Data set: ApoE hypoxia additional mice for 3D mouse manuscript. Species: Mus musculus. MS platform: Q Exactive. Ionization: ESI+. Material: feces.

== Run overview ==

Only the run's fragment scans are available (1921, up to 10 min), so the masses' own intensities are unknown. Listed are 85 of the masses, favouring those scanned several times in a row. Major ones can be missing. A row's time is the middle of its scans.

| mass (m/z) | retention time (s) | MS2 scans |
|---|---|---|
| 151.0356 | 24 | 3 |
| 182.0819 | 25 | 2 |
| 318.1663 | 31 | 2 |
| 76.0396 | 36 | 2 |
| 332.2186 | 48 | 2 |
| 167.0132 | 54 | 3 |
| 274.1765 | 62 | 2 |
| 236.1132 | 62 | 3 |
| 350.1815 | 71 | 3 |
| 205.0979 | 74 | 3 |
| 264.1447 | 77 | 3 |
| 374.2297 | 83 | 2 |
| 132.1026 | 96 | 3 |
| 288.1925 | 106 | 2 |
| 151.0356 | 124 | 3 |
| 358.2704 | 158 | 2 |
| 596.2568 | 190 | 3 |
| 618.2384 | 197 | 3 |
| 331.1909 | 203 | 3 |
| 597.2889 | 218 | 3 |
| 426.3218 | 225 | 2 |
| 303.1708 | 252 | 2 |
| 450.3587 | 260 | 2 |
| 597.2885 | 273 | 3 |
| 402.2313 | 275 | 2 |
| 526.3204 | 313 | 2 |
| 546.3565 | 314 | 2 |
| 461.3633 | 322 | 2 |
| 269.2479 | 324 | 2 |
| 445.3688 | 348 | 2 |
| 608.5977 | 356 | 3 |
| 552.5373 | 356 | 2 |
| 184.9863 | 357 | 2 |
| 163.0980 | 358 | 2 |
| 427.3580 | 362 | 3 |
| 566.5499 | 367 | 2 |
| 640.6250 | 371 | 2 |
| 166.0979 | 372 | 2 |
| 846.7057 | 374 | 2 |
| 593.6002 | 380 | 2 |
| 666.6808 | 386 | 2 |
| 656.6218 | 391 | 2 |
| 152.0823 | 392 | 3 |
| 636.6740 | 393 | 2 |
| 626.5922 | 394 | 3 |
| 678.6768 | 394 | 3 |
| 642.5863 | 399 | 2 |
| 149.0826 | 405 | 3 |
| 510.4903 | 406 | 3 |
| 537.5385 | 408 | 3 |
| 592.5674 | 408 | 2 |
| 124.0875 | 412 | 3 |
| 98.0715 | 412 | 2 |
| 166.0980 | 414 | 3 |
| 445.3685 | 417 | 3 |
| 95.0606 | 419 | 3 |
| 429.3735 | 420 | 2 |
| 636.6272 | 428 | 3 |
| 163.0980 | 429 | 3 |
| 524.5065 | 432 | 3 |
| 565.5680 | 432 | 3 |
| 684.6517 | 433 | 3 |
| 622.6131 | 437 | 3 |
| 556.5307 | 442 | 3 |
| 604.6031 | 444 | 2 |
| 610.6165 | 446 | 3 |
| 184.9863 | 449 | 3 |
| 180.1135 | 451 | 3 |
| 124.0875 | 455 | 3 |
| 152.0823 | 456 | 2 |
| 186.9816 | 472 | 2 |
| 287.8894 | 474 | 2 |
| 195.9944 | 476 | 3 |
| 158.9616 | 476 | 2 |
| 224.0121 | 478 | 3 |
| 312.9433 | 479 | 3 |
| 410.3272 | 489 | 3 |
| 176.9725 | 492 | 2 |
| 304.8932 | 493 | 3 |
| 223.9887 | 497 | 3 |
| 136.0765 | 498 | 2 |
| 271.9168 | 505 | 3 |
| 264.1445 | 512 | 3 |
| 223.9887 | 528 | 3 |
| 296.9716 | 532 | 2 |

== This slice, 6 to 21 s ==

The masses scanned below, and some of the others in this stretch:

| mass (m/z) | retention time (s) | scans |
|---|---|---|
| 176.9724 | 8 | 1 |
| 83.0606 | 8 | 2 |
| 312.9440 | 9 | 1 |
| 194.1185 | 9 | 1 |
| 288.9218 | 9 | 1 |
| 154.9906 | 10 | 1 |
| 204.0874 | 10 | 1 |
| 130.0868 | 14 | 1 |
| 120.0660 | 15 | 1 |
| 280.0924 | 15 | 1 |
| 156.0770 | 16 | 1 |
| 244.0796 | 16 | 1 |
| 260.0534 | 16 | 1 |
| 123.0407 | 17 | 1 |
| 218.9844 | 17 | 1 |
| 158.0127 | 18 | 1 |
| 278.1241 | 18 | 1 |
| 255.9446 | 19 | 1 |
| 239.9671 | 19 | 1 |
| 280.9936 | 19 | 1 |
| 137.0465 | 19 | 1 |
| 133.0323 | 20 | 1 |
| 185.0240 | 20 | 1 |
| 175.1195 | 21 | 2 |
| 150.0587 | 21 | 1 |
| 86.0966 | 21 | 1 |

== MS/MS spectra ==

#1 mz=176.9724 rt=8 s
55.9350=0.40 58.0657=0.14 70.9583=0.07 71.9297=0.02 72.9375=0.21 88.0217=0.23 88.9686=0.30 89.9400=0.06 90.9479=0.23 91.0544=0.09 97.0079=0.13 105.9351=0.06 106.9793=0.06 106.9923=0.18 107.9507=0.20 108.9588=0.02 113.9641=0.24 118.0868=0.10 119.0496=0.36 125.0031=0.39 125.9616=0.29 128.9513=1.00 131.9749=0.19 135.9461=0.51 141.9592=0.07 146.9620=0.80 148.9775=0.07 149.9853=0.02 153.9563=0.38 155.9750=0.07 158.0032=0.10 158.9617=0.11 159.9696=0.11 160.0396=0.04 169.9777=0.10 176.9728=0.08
Likely inorganic or metal-containing ion. Confidence 0.80.

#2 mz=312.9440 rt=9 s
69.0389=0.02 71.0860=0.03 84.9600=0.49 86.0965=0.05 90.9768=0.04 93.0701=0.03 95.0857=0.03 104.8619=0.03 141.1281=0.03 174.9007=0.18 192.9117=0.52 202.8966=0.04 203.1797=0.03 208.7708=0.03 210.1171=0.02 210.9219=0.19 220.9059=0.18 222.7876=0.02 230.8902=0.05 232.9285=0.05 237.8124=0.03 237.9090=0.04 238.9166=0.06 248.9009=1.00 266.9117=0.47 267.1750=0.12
Likely inorganic or metal-containing ion. Confidence 0.80.

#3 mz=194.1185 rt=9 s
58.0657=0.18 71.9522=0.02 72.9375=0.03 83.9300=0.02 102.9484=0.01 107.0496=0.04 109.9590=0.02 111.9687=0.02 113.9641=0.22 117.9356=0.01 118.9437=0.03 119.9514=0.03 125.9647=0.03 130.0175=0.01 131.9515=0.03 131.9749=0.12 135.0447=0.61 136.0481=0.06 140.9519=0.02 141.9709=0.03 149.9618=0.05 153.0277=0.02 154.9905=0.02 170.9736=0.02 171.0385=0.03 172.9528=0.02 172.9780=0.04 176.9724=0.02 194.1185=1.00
Likely formula C11H15NO2 ([M+H]+, ion C11H16NO2+). Confidence 0.72.
Peaks:
194.1185 = precursor
135.0447 = C8H7O2+ loss of C3H9N
107.0496 = C7H7O+ loss of C4H9NO
58.0657 = C3H8N+ loss of C8H8O2

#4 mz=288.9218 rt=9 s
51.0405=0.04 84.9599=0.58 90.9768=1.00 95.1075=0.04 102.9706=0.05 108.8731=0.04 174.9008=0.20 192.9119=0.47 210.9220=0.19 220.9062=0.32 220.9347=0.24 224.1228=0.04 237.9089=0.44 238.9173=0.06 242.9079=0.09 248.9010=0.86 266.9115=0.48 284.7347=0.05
Likely inorganic or metal-containing ion. Confidence 0.80.

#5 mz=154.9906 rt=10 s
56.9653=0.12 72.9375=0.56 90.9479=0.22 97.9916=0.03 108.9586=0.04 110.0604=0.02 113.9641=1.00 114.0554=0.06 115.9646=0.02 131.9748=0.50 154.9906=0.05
Likely inorganic or metal-containing ion. Confidence 0.80.

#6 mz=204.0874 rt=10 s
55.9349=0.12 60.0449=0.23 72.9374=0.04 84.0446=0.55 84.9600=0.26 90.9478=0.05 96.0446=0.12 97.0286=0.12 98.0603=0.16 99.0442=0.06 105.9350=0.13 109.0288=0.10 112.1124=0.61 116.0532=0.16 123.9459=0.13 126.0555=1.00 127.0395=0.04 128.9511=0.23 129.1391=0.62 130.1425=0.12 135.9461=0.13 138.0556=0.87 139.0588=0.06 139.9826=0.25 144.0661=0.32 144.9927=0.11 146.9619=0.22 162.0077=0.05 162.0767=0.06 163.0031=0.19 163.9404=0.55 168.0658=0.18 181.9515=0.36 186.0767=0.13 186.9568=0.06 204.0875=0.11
Tentatively N-acetylglucosamine, CC(=O)NC1C(O)OC(CO)C(O)C1O or a related isomer (C8H15NO6, [M+H-H2O]+). Confidence 0.58.
Candidates, with the chance of each:
N-acetylglucosamine, CC(=O)NC1C(O)OC(CO)C(O)C1O as [M+H-H2O]+ (0.28)
N-Acetyl-D-Mannosamine, CC(=O)NC(C=O)C(O)C(O)C(O)CO as [M+H-H2O]+ (0.05)
CC1=NC2C(O1)OC(CO)C(O)C2O as [M+H]+ (0.04)
none of these (0.63)
Peaks:
204.0875 = precursor
186.0767 = C8H12NO4+ loss of H2O
168.0658 = C8H10NO3+ loss of 2 H2O
162.0767 = C6H12NO4+ loss of C2H2O
144.0661 = C6H10NO3+ loss of C2H4O2
138.0556 = C7H8NO2+
127.0395 = C6H7O3+ loss of C2H7NO2
126.0555 = C6H8NO2+ loss of C2H6O3
109.0288 = C6H5O2+
99.0442 = C5H7O2+ loss of C3H7NO3
98.0603 = C5H8NO+ loss of C3H6O4
97.0286 = C5H5O2+ loss of C3H9NO3
96.0446 = C5H6NO+ loss of C3H8O4
84.0446 = C4H6NO+ loss of C4H8O4
60.0449 = C2H6NO+ loss of C6H8O4

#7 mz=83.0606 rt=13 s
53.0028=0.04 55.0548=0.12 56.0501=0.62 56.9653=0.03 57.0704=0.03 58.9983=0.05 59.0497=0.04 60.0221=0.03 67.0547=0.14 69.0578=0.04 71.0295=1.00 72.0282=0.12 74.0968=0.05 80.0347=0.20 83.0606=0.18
The ion is C4H7N2+. A better scan would help confirm this. Some main peaks are unassigned, so the spectrum may be mixed.

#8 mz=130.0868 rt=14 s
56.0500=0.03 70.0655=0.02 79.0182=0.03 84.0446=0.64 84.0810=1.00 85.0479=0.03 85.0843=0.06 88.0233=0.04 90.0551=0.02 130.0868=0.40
Tentatively Pipecolic acid, O=C(O)C1CCCCN1 (C6H11NO2, [M+H]+). Confidence 0.70. Class: Carboxylic acids and derivatives.
Candidates for C6H11NO2 [M+H]+, with the chance of each:
Pipecolic acid, O=C(O)C1CCCCN1 (0.70)
none of these (0.30)
Peaks:
130.0868 = precursor
84.0810 = C5H10N+ loss of CH2O2
84.0446 = C4H6NO+ loss of C2H6O

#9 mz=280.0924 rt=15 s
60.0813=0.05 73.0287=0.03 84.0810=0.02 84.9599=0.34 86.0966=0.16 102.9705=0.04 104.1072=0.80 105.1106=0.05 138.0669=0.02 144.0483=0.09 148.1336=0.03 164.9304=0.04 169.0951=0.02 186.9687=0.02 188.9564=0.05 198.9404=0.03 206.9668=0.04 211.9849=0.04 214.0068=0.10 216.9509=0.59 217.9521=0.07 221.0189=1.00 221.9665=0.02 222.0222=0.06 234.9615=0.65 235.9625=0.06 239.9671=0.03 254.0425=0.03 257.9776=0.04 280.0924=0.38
Neutral losses: C3H9N to 221.0189. Fragments with one fitting formula: 86.0966 C5H12N+, 60.0813 C3H10N+.

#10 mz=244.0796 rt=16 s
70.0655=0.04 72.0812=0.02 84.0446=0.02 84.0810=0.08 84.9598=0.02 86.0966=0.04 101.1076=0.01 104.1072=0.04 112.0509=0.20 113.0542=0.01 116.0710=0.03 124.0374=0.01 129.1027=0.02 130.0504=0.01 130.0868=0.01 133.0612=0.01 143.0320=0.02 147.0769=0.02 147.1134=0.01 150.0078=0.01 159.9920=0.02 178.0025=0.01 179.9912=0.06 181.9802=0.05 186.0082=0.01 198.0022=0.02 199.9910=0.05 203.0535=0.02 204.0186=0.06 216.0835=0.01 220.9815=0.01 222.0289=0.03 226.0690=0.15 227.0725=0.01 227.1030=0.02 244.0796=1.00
Tentative composition C8H15NNaO6+.

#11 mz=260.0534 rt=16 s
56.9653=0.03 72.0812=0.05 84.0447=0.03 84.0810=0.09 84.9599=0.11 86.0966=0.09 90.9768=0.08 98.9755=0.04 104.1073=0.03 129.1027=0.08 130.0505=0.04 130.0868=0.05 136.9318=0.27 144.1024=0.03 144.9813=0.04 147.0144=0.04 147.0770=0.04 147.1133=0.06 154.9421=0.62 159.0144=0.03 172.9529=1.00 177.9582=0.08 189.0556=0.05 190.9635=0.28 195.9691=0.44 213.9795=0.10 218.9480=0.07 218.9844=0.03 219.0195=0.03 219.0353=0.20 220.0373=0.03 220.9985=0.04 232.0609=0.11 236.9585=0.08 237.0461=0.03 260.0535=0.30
Tentative composition C6H15NO8P+. The call may need more than this one scan. Some main peaks are unassigned, so the spectrum may be mixed.

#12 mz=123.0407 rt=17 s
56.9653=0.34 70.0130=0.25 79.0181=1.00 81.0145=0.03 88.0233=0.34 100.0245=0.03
Likely magnesium adduct ion: MgC4H7N2O+. Confidence 0.75.

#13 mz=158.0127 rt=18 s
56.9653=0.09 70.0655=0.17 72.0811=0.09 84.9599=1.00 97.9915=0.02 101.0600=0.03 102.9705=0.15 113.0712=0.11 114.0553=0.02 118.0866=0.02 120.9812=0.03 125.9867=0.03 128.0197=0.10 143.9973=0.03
No confident match or formula.

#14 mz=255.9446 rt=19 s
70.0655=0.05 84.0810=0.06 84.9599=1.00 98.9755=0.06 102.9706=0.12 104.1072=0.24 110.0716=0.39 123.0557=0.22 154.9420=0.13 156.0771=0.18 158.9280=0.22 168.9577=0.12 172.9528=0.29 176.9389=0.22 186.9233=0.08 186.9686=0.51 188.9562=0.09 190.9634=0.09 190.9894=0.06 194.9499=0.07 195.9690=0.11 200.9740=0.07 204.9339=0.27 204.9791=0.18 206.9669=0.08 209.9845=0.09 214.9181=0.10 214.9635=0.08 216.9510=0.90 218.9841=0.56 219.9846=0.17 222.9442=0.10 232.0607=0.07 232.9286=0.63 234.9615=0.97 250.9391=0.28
Likely inorganic or metal-containing ion. Confidence 0.80.

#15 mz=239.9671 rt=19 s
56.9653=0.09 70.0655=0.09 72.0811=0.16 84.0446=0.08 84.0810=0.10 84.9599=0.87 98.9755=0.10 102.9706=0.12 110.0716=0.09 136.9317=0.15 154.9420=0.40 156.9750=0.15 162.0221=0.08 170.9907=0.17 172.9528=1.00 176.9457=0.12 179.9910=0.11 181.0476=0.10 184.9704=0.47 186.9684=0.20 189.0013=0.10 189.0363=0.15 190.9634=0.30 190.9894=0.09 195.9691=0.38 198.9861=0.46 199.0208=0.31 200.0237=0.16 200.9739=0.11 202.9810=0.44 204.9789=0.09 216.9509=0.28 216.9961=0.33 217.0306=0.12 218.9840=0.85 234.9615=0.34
Likely inorganic or metal-containing ion. Confidence 0.80.

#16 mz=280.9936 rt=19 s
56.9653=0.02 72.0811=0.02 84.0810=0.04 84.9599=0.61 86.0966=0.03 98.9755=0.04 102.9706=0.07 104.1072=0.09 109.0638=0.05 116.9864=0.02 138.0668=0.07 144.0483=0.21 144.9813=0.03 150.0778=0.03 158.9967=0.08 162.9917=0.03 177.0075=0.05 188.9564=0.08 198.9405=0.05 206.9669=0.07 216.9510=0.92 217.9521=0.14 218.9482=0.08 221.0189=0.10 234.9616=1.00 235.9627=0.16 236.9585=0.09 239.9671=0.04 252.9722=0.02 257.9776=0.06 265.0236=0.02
Likely inorganic or metal-containing ion. Confidence 0.80.

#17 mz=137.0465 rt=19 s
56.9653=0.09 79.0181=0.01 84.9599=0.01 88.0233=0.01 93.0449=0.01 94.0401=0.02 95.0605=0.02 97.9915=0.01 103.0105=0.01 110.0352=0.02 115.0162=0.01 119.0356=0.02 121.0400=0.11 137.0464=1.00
Likely formula C5H4N4O ([M+H]+, ion C5H5N4O+).

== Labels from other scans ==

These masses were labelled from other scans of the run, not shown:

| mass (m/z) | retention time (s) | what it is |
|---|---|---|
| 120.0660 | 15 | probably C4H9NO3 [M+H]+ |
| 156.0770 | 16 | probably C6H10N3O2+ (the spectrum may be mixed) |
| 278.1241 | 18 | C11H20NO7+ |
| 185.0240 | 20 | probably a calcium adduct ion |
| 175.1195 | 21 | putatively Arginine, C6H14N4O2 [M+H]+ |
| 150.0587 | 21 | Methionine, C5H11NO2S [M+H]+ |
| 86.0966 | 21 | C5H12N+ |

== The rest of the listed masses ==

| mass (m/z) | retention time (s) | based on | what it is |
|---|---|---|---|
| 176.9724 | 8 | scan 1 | probably an inorganic or metal-containing ion |
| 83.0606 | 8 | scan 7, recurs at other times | probably C4H7N2+ (the spectrum may be mixed) (perhaps background, or a peak's tail) |
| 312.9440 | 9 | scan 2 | probably an inorganic or metal-containing ion |
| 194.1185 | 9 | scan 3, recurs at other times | probably C11H15NO2 [M+H]+ (perhaps background, or a peak's tail) |
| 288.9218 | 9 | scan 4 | probably an inorganic or metal-containing ion |
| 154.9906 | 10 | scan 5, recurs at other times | probably an inorganic or metal-containing ion (perhaps background, or a peak's tail) |
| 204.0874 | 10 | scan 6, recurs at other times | tentatively N-acetylglucosamine or an isomer, C8H15NO6 [M+H-H2O]+ (perhaps background, or a peak's tail) |
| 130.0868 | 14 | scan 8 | tentatively Pipecolic acid, C6H11NO2 [M+H]+ |
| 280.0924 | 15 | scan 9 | unknown |
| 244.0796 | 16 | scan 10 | tentatively C8H15NNaO6+ |
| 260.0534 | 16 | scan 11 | tentatively C6H15NO8P+ (the spectrum may be mixed) |
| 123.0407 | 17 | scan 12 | probably a magnesium adduct ion |
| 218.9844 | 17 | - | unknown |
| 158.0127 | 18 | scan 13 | unknown |
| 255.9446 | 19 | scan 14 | probably an inorganic or metal-containing ion |
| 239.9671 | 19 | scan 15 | probably an inorganic or metal-containing ion |
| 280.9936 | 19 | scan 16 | probably an inorganic or metal-containing ion |
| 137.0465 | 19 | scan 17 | probably C5H4N4O [M+H]+ |
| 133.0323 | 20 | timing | probably [M+H-NH3]+ of the molecule that gives 150.0587 (Methionine) |

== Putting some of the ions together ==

- At 21 s, 2 masses probably come from one molecule, Methionine (C5H11NO2S): 150.0587 [M+H]+ and 133.0323 [M+H-NH3]+.